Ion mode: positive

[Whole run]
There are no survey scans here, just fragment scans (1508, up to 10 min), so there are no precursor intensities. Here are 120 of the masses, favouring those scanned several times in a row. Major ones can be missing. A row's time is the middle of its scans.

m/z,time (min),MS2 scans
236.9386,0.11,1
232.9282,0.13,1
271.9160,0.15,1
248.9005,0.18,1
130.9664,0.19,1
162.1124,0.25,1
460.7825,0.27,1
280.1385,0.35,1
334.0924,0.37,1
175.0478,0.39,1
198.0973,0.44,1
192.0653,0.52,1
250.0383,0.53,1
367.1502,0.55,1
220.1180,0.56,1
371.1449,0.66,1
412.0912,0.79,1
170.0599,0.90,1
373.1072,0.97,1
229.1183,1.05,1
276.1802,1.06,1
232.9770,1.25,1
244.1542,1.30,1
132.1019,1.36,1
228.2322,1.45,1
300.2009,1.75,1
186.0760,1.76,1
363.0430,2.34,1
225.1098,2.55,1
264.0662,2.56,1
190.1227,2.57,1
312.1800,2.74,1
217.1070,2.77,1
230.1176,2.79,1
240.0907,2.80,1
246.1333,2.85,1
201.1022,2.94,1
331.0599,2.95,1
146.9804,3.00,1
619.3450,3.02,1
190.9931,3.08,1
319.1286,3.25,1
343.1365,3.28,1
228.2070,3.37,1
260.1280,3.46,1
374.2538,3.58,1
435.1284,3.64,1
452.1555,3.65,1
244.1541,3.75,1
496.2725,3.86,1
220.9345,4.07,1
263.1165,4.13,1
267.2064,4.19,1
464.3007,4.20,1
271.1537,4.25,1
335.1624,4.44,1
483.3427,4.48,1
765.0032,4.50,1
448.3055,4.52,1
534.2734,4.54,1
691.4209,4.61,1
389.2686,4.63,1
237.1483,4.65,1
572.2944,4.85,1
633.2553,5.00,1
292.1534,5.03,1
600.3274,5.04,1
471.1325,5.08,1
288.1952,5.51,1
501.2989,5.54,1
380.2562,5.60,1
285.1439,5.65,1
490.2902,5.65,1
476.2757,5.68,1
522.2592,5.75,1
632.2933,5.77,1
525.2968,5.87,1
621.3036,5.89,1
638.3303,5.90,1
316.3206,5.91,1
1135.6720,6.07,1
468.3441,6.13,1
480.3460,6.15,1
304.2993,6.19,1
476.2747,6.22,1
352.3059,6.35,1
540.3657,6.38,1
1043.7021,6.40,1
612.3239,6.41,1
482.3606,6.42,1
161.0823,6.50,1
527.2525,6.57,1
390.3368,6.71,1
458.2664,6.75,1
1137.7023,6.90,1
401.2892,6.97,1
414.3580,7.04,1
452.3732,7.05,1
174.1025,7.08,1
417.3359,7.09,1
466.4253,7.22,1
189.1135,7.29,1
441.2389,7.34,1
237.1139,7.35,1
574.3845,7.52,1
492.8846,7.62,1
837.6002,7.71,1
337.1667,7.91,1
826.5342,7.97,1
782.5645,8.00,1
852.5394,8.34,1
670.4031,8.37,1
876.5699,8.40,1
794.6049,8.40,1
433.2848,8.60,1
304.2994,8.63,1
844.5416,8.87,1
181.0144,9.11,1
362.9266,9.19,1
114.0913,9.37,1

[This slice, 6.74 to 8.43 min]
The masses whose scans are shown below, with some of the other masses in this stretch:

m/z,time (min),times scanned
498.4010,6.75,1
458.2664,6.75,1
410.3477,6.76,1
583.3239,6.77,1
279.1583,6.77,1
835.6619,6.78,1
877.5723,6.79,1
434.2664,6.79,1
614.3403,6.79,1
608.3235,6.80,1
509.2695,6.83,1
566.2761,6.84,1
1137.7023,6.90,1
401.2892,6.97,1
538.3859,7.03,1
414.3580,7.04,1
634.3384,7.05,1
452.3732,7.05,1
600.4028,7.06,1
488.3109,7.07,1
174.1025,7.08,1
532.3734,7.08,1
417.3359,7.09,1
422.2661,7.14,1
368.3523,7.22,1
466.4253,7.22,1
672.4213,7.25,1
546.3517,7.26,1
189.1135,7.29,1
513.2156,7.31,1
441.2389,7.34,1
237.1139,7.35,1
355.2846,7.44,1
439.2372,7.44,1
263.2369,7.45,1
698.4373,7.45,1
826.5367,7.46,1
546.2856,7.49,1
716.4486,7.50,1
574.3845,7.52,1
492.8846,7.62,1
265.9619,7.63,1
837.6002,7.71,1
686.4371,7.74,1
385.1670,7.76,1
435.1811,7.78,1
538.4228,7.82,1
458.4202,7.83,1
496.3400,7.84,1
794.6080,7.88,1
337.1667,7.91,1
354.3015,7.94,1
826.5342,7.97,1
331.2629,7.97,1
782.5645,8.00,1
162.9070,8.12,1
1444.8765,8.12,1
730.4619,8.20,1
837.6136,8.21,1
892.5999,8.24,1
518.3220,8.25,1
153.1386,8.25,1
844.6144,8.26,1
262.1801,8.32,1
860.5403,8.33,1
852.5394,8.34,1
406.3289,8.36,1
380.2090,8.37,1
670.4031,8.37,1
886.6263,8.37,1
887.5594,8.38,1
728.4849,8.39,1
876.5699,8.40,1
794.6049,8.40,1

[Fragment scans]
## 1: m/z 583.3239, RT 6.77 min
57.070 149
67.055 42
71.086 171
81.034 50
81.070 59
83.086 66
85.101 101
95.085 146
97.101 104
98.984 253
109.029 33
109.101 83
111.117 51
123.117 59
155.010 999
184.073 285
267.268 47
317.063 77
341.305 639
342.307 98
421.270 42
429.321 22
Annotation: Likely the lipid LPI 18:0 (C27H53O12P, [M+H-H2O]+). (p = 0.80).
Annotated peaks: m/z 57.070 C4H9+ | m/z 67.055 C5H7+ | m/z 71.086 C5H11+ | m/z 81.034 C5H5O+ | m/z 81.070 C6H9+ | m/z 83.086 C6H11+ | m/z 85.101 C6H13+ | m/z 95.085 C7H11+ | m/z 97.101 C7H13+ | m/z 98.984 H4O4P+ | m/z 109.101 C8H13+ | m/z 111.117 C8H15+ | m/z 123.117 C9H15+ | m/z 155.010 C3H8O5P+ | m/z 267.268 C18H35O+ | m/z 317.063 C9H18O10P+ | m/z 341.305 C21H41O3+

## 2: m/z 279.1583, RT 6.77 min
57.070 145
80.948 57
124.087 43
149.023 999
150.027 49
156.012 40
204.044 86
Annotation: Ranked ion formulas (unconfirmed): C16H23O4+ 0.32. Small ions: 57.070 C4H9+.

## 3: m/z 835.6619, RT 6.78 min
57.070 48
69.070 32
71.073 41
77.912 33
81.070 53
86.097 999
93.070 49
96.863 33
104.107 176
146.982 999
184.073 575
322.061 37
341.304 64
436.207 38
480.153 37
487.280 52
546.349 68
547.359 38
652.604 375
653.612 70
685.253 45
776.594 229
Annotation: Ion C47H93N2NaO6P+, likely [M+Na]+ of C47H93N2O6P; structure open. (p = 0.87). Class: Sphingolipids.
Annotated peaks: m/z 57.070 C4H9+ | m/z 81.070 C6H9+ | m/z 86.097 C5H12N+ | m/z 93.070 C7H9+ | m/z 104.107 C5H14NO+ | m/z 146.982 C2H5NaO4P+ | m/z 652.604 C44H78NO2+ | m/z 776.594 C44H84NNaO6P+ loss of C3H9N

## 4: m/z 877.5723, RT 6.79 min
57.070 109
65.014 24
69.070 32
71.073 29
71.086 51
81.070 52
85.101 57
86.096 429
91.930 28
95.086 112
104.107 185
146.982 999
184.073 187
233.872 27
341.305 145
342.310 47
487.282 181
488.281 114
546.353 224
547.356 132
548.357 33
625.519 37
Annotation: Small ions: 104.107 C5H14NO+, 95.086 C7H11+, 86.096 C5H12N+, 85.101 C6H13+, 81.070 C6H9+, 71.086 C5H11+, 57.070 C4H9+. Possible markers: 104.107 (choline).

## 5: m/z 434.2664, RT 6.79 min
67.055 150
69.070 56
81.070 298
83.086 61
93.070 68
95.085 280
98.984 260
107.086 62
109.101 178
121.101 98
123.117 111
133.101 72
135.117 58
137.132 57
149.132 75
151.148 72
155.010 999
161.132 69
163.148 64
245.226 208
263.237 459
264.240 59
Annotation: Best ion formula, uncertain: C21H41NO6P+. (p = 0.53).
Annotated peaks: m/z 67.055 C5H7+ | m/z 69.070 C5H9+ | m/z 81.070 C6H9+ | m/z 83.086 C6H11+ | m/z 93.070 C7H9+ | m/z 95.085 C7H11+ | m/z 98.984 H4O4P+ | m/z 107.086 C8H11+ | m/z 109.101 C8H13+ | m/z 121.101 C9H13+ | m/z 123.117 C9H15+ | m/z 133.101 C10H13+ | m/z 135.117 C10H15+ | m/z 137.132 C10H17+ | m/z 149.132 C11H17+ | m/z 151.148 C11H19+ | m/z 155.010 C3H8O5P+ | m/z 161.132 C12H17+ | m/z 163.148 C12H19+ | m/z 245.226 C18H29+ | m/z 263.237 C18H31O+
Structure candidates for C21H37O6P [M+NH4]+, most likely first: CPA(18:2(9Z,12Z)/0:0), CCCCCC=CCC=CCCCCCCCC(=O)OCC1COP(=O)(O)O1, p=0.44 | none of these, p=0.56

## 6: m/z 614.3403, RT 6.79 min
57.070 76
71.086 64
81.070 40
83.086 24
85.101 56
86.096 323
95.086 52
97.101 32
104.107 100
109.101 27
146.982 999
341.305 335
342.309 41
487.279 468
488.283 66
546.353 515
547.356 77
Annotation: Small ions: 104.107 C5H14NO+, 95.086 C7H11+, 86.096 C5H12N+, 85.101 C6H13+, 71.086 C5H11+, 57.070 C4H9+. Possible markers: 86.096 (leucine or isoleucine immonium).

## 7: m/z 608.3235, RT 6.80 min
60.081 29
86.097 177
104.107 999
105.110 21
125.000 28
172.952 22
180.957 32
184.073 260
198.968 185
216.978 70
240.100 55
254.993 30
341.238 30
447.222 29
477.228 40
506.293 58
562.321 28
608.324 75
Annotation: Small ions: 104.107 C5H14NO+, 86.097 C5H12N+. Possible markers: 104.107 (choline).

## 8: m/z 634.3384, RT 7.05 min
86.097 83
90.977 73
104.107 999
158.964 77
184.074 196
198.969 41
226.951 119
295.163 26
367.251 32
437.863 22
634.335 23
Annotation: Small ions: 104.107 C5H14NO+, 86.097 C5H12N+. Possible markers: 104.107 (choline).

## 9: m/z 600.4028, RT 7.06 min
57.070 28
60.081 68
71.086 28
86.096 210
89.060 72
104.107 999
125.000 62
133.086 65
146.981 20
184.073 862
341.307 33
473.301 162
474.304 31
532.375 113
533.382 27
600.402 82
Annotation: Tentatively the lipid LPC 24:4 (C32H59NO7P, [M]+). (p = 0.62).
Annotated peaks: m/z 60.081 C3H10N+ | m/z 86.096 C5H12N+ | m/z 104.107 C5H14NO+ | m/z 125.000 C2H6O4P+ | m/z 184.073 C5H15NO4P+ | m/z 532.375 C28H55NO6P+ loss of C4H4O | m/z 600.402 C32H59NO7P+ (precursor)

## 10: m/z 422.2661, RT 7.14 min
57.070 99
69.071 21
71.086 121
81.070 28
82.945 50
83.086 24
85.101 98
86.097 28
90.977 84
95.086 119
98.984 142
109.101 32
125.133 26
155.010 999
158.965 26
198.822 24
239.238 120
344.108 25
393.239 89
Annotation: Best ion formula, uncertain: C25H37NNaO3+. This ion alone may not settle the call. (p = 0.74).
Annotated peaks: m/z 57.070 C4H9+ | m/z 71.086 C5H11+ | m/z 85.101 C6H13+ | m/z 95.086 C7H11+ | m/z 239.238 C16H31O+ | m/z 393.239 C24H34NaO3+ loss of CH3N

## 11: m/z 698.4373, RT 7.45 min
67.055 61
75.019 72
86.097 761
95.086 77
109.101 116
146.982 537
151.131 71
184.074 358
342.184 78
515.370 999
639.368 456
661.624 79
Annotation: Best ion formula, uncertain: C35H66NNaO9P+.
Annotated peaks: m/z 67.055 C5H7+ | m/z 86.097 C5H12N+ | m/z 95.086 C7H11+ | m/z 109.101 C8H13+ | m/z 146.982 C2H5NaO4P+

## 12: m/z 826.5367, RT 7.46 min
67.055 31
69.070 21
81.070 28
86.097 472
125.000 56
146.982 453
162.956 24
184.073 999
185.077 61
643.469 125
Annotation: Best ion formula, uncertain: C46H78NNaO8P+. This scan alone may not settle the call. (p = 0.74).
Annotated peaks: m/z 86.097 C5H12N+ | m/z 146.982 C2H5NaO4P+

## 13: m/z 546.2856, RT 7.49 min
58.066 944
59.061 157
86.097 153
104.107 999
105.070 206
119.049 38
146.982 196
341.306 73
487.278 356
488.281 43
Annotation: Small ions: 105.070 C8H9+, 104.107 C5H14NO+, 86.097 C5H12N+, 59.061 C2H7N2+, 58.066 C3H8N+. Possible markers: 104.107 (choline).

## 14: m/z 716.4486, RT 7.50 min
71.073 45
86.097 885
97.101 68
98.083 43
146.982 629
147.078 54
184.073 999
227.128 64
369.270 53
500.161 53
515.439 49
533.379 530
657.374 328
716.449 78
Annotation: Neutral losses: C3H9N to 657.374. Small ions: 97.101 C7H13+, 86.097 C5H12N+.

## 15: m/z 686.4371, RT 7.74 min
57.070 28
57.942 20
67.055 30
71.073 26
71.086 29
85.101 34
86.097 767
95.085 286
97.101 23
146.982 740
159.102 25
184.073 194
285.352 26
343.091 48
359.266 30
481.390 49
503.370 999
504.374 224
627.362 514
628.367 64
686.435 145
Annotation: Likely the lipid PC 26:1;O (C34H66NO9P, [M+Na]+). (p = 0.84).
Annotated peaks: m/z 86.097 C5H12N+ | m/z 95.085 C7H11+ | m/z 146.982 C2H5NaO4P+ | m/z 343.091 C13H21NaO7P+ | m/z 481.390 C29H53O5+ | m/z 503.370 C29H52NaO5+ | m/z 627.362 C31H57NaO9P+ loss of C3H9N | m/z 686.435 C34H66NNaO9P+ (precursor)

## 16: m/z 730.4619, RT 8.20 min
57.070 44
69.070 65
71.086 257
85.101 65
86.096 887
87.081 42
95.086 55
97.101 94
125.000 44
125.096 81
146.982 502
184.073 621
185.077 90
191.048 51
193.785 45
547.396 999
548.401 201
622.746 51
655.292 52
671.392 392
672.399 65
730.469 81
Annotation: Tentatively the lipid PC 28:1;O2 (C36H70NO10P, [M+Na]+). (p = 0.92).
Annotated peaks: m/z 57.070 C4H9+ | m/z 69.070 C5H9+ | m/z 71.086 C5H11+ | m/z 85.101 C6H13+ | m/z 86.096 C5H12N+ | m/z 87.081 C5H11O+ | m/z 95.086 C7H11+ | m/z 97.101 C7H13+ | m/z 125.096 C8H13O+ | m/z 146.982 C2H5NaO4P+ | m/z 547.396 C31H56NaO6+ | m/z 671.392 C33H61NaO10P+ loss of C3H9N | m/z 730.469 C36H70NNaO10P+ (precursor)

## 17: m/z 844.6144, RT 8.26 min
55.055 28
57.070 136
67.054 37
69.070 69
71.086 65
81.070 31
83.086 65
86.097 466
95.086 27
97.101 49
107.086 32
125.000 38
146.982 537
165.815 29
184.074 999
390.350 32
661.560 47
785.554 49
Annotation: Small ions: 86.097 C5H12N+, 83.086 C6H11+, 71.086 C5H11+, 69.070 C5H9+, 57.070 C4H9+.

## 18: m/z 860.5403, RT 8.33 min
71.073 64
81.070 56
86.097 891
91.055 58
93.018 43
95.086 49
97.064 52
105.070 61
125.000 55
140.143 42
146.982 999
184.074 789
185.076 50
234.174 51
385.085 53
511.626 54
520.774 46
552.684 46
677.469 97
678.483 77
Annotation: Best ion formula, uncertain: C46H80NNaO10P+. This ion alone may not settle the call. (p = 0.67).
Annotated peaks: m/z 81.070 C6H9+ | m/z 86.097 C5H12N+ | m/z 91.055 C7H7+ | m/z 93.018 C2H5O4+ | m/z 95.086 C7H11+ | m/z 97.064 C6H9O+ | m/z 105.070 C8H9+ | m/z 140.143 C9H18N+ | m/z 146.982 C2H5NaO4P+ | m/z 678.483 C37H70NNaO6P+

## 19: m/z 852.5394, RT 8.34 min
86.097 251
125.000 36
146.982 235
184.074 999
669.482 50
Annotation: Best ion formula, uncertain: C46H79NO11P+. This scan alone may not settle the call. (p = 0.78).
Annotated peaks: m/z 86.097 C5H12N+ | m/z 184.074 C5H15NO4P+

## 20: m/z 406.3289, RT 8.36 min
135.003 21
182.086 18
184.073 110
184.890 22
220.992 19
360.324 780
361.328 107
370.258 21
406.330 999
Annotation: Best ion formula, uncertain: C23H45NNaO3+. This scan alone may not settle the call. (p = 0.80).
Annotated peaks: m/z 360.324 C22H43NNaO+ loss of CH2O2 | m/z 406.330 C23H45NNaO3+ (precursor)
Structure candidates for C23H45NO3 [M+Na]+, most likely first: Serinolamide A, CCCCCCCCCCCCCC=CCCC(=O)N(C)C(CO)COC, p=0.20 | 11-(dodecanoylamino)undecanoic acid, CCCCCCCCCCCC(=O)NCCCCCCCCCCC(=O)O, p=0.03 | none of these, p=0.77

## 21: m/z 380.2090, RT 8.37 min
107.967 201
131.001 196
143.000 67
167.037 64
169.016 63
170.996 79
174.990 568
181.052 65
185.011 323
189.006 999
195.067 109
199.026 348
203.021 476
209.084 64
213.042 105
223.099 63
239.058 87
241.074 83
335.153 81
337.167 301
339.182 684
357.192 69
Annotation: Likely metal adduct ion. (p = 0.57)

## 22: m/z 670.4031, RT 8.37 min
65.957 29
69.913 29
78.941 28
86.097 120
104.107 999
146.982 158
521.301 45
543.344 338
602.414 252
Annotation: Small ions: 104.107 C5H14NO+, 86.097 C5H12N+. Possible markers: 104.107 (choline).

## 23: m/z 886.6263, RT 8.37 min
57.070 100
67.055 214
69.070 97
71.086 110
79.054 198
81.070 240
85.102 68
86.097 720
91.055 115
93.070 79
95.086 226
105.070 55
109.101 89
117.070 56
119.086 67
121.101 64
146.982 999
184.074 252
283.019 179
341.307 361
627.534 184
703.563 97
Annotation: Small ions: 121.101 C9H13+, 119.086 C9H11+, 117.070 C9H9+, 109.101 C8H13+, 105.070 C8H9+, 95.086 C7H11+, 93.070 C7H9+, 91.055 C7H7+, 86.097 C5H12N+, 85.102 C6H13+, 81.070 C6H9+, 79.054 C6H7+, 71.086 C5H11+, 69.070 C5H9+, 67.055 C5H7+, 57.070 C4H9+.

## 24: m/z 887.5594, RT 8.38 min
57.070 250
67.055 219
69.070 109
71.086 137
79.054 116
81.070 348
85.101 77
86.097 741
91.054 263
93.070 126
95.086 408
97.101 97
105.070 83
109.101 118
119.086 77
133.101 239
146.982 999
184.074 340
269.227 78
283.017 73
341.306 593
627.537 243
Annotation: Small ions: 133.101 C10H13+, 119.086 C9H11+, 109.101 C8H13+, 105.070 C8H9+, 97.101 C7H13+, 95.086 C7H11+, 93.070 C7H9+, 91.054 C7H7+, 86.097 C5H12N+, 85.101 C6H13+, 81.070 C6H9+, 79.054 C6H7+, 71.086 C5H11+, 69.070 C5H9+, 67.055 C5H7+, 57.070 C4H9+. Possible markers: 91.054 (benzyl or tropylium).

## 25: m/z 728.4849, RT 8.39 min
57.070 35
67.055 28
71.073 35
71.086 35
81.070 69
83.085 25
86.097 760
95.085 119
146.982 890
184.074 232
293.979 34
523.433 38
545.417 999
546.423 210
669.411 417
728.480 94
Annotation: Tentatively the lipid PC 29:1;O (C37H72NO9P, [M+Na]+). (p = 0.50).
Annotated peaks: m/z 81.070 C6H9+ | m/z 86.097 C5H12N+ | m/z 95.085 C7H11+ | m/z 146.982 C2H5NaO4P+ | m/z 545.417 C32H58NaO5+ | m/z 669.411 C34H63NaO9P+ loss of C3H9N | m/z 728.480 C37H72NNaO9P+ (precursor)

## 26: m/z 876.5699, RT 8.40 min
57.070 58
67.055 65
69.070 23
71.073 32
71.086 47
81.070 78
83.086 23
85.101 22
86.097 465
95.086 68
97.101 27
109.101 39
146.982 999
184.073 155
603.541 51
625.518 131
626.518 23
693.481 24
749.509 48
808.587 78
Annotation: Small ions: 95.086 C7H11+, 86.097 C5H12N+, 81.070 C6H9+, 67.055 C5H7+, 57.070 C4H9+.

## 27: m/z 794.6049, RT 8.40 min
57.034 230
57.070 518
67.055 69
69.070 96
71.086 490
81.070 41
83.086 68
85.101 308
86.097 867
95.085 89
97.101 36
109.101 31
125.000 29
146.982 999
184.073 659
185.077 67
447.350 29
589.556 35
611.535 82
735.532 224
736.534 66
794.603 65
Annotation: Ion formula C46H85NO7P+; adduct and structure open. This scan alone may not settle the call. (p = 0.94).
Annotated peaks: m/z 57.034 C3H5O+ | m/z 57.070 C4H9+ | m/z 67.055 C5H7+ | m/z 69.070 C5H9+ | m/z 71.086 C5H11+ | m/z 81.070 C6H9+ | m/z 83.086 C6H11+ | m/z 85.101 C6H13+ | m/z 86.097 C5H12N+ | m/z 95.085 C7H11+ | m/z 184.073 C5H15NO4P+ | m/z 735.532 C43H76O7P+ loss of C3H9N | m/z 794.603 C46H85NO7P+ (precursor)

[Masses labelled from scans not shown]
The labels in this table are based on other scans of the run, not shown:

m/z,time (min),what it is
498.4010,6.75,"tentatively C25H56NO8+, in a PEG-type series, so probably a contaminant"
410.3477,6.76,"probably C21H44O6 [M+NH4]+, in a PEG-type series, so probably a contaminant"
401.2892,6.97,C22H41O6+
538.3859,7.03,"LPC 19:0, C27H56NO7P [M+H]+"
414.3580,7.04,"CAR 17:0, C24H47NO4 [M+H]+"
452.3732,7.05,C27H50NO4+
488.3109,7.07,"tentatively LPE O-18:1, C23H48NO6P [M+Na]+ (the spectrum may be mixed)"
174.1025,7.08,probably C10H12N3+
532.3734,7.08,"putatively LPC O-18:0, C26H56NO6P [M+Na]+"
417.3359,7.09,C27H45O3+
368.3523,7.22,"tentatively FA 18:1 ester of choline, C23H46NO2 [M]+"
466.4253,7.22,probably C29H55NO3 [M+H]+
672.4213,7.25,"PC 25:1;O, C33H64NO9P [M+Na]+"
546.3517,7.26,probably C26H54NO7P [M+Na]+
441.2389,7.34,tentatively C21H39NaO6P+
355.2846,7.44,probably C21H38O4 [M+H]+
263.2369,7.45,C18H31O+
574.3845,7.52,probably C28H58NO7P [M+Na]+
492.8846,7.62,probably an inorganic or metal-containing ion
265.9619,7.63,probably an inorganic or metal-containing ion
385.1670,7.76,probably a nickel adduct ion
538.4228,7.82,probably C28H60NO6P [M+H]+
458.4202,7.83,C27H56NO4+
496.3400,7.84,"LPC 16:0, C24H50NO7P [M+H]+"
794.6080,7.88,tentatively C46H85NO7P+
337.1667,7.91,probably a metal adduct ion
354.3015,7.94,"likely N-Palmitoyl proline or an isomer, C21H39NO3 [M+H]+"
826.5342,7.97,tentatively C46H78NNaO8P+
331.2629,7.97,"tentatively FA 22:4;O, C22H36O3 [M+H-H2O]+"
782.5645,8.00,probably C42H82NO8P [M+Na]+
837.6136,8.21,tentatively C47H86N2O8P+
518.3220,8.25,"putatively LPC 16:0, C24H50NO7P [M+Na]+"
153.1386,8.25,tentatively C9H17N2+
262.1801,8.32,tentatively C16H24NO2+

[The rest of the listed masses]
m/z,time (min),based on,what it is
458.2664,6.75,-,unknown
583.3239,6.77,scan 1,"likely LPI 18:0, C27H53O12P [M+H-H2O]+"
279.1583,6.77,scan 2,unknown
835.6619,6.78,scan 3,probably C47H93N2O6P [M+Na]+
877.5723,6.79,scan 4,unknown
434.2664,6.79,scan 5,tentatively C21H41NO6P+
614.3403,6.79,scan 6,unknown
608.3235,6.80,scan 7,unknown
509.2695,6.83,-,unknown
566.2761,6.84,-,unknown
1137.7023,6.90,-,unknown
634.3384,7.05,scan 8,unknown
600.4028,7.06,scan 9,"tentatively LPC 24:4, C32H59NO7P [M]+"
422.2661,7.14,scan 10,tentatively C25H37NNaO3+
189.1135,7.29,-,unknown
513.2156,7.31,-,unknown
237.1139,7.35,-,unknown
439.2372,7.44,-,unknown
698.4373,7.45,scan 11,tentatively C35H66NNaO9P+
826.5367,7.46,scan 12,tentatively C46H78NNaO8P+
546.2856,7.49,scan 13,unknown
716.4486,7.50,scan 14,unknown
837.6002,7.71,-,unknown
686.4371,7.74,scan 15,"likely PC 26:1;O, C34H66NO9P [M+Na]+"
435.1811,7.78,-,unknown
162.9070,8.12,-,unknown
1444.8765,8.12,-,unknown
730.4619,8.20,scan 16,"tentatively PC 28:1;O2, C36H70NO10P [M+Na]+"
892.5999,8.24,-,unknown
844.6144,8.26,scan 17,unknown
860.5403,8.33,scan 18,tentatively C46H80NNaO10P+
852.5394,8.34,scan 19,tentatively C46H79NO11P+
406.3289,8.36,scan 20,tentatively C23H45NNaO3+
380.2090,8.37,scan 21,probably a metal adduct ion
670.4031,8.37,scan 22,unknown
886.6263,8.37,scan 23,unknown
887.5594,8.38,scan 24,unknown
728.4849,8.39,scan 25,"tentatively PC 29:1;O, C37H72NO9P [M+Na]+"
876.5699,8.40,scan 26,unknown
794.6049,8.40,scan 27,probably C46H85NO7P+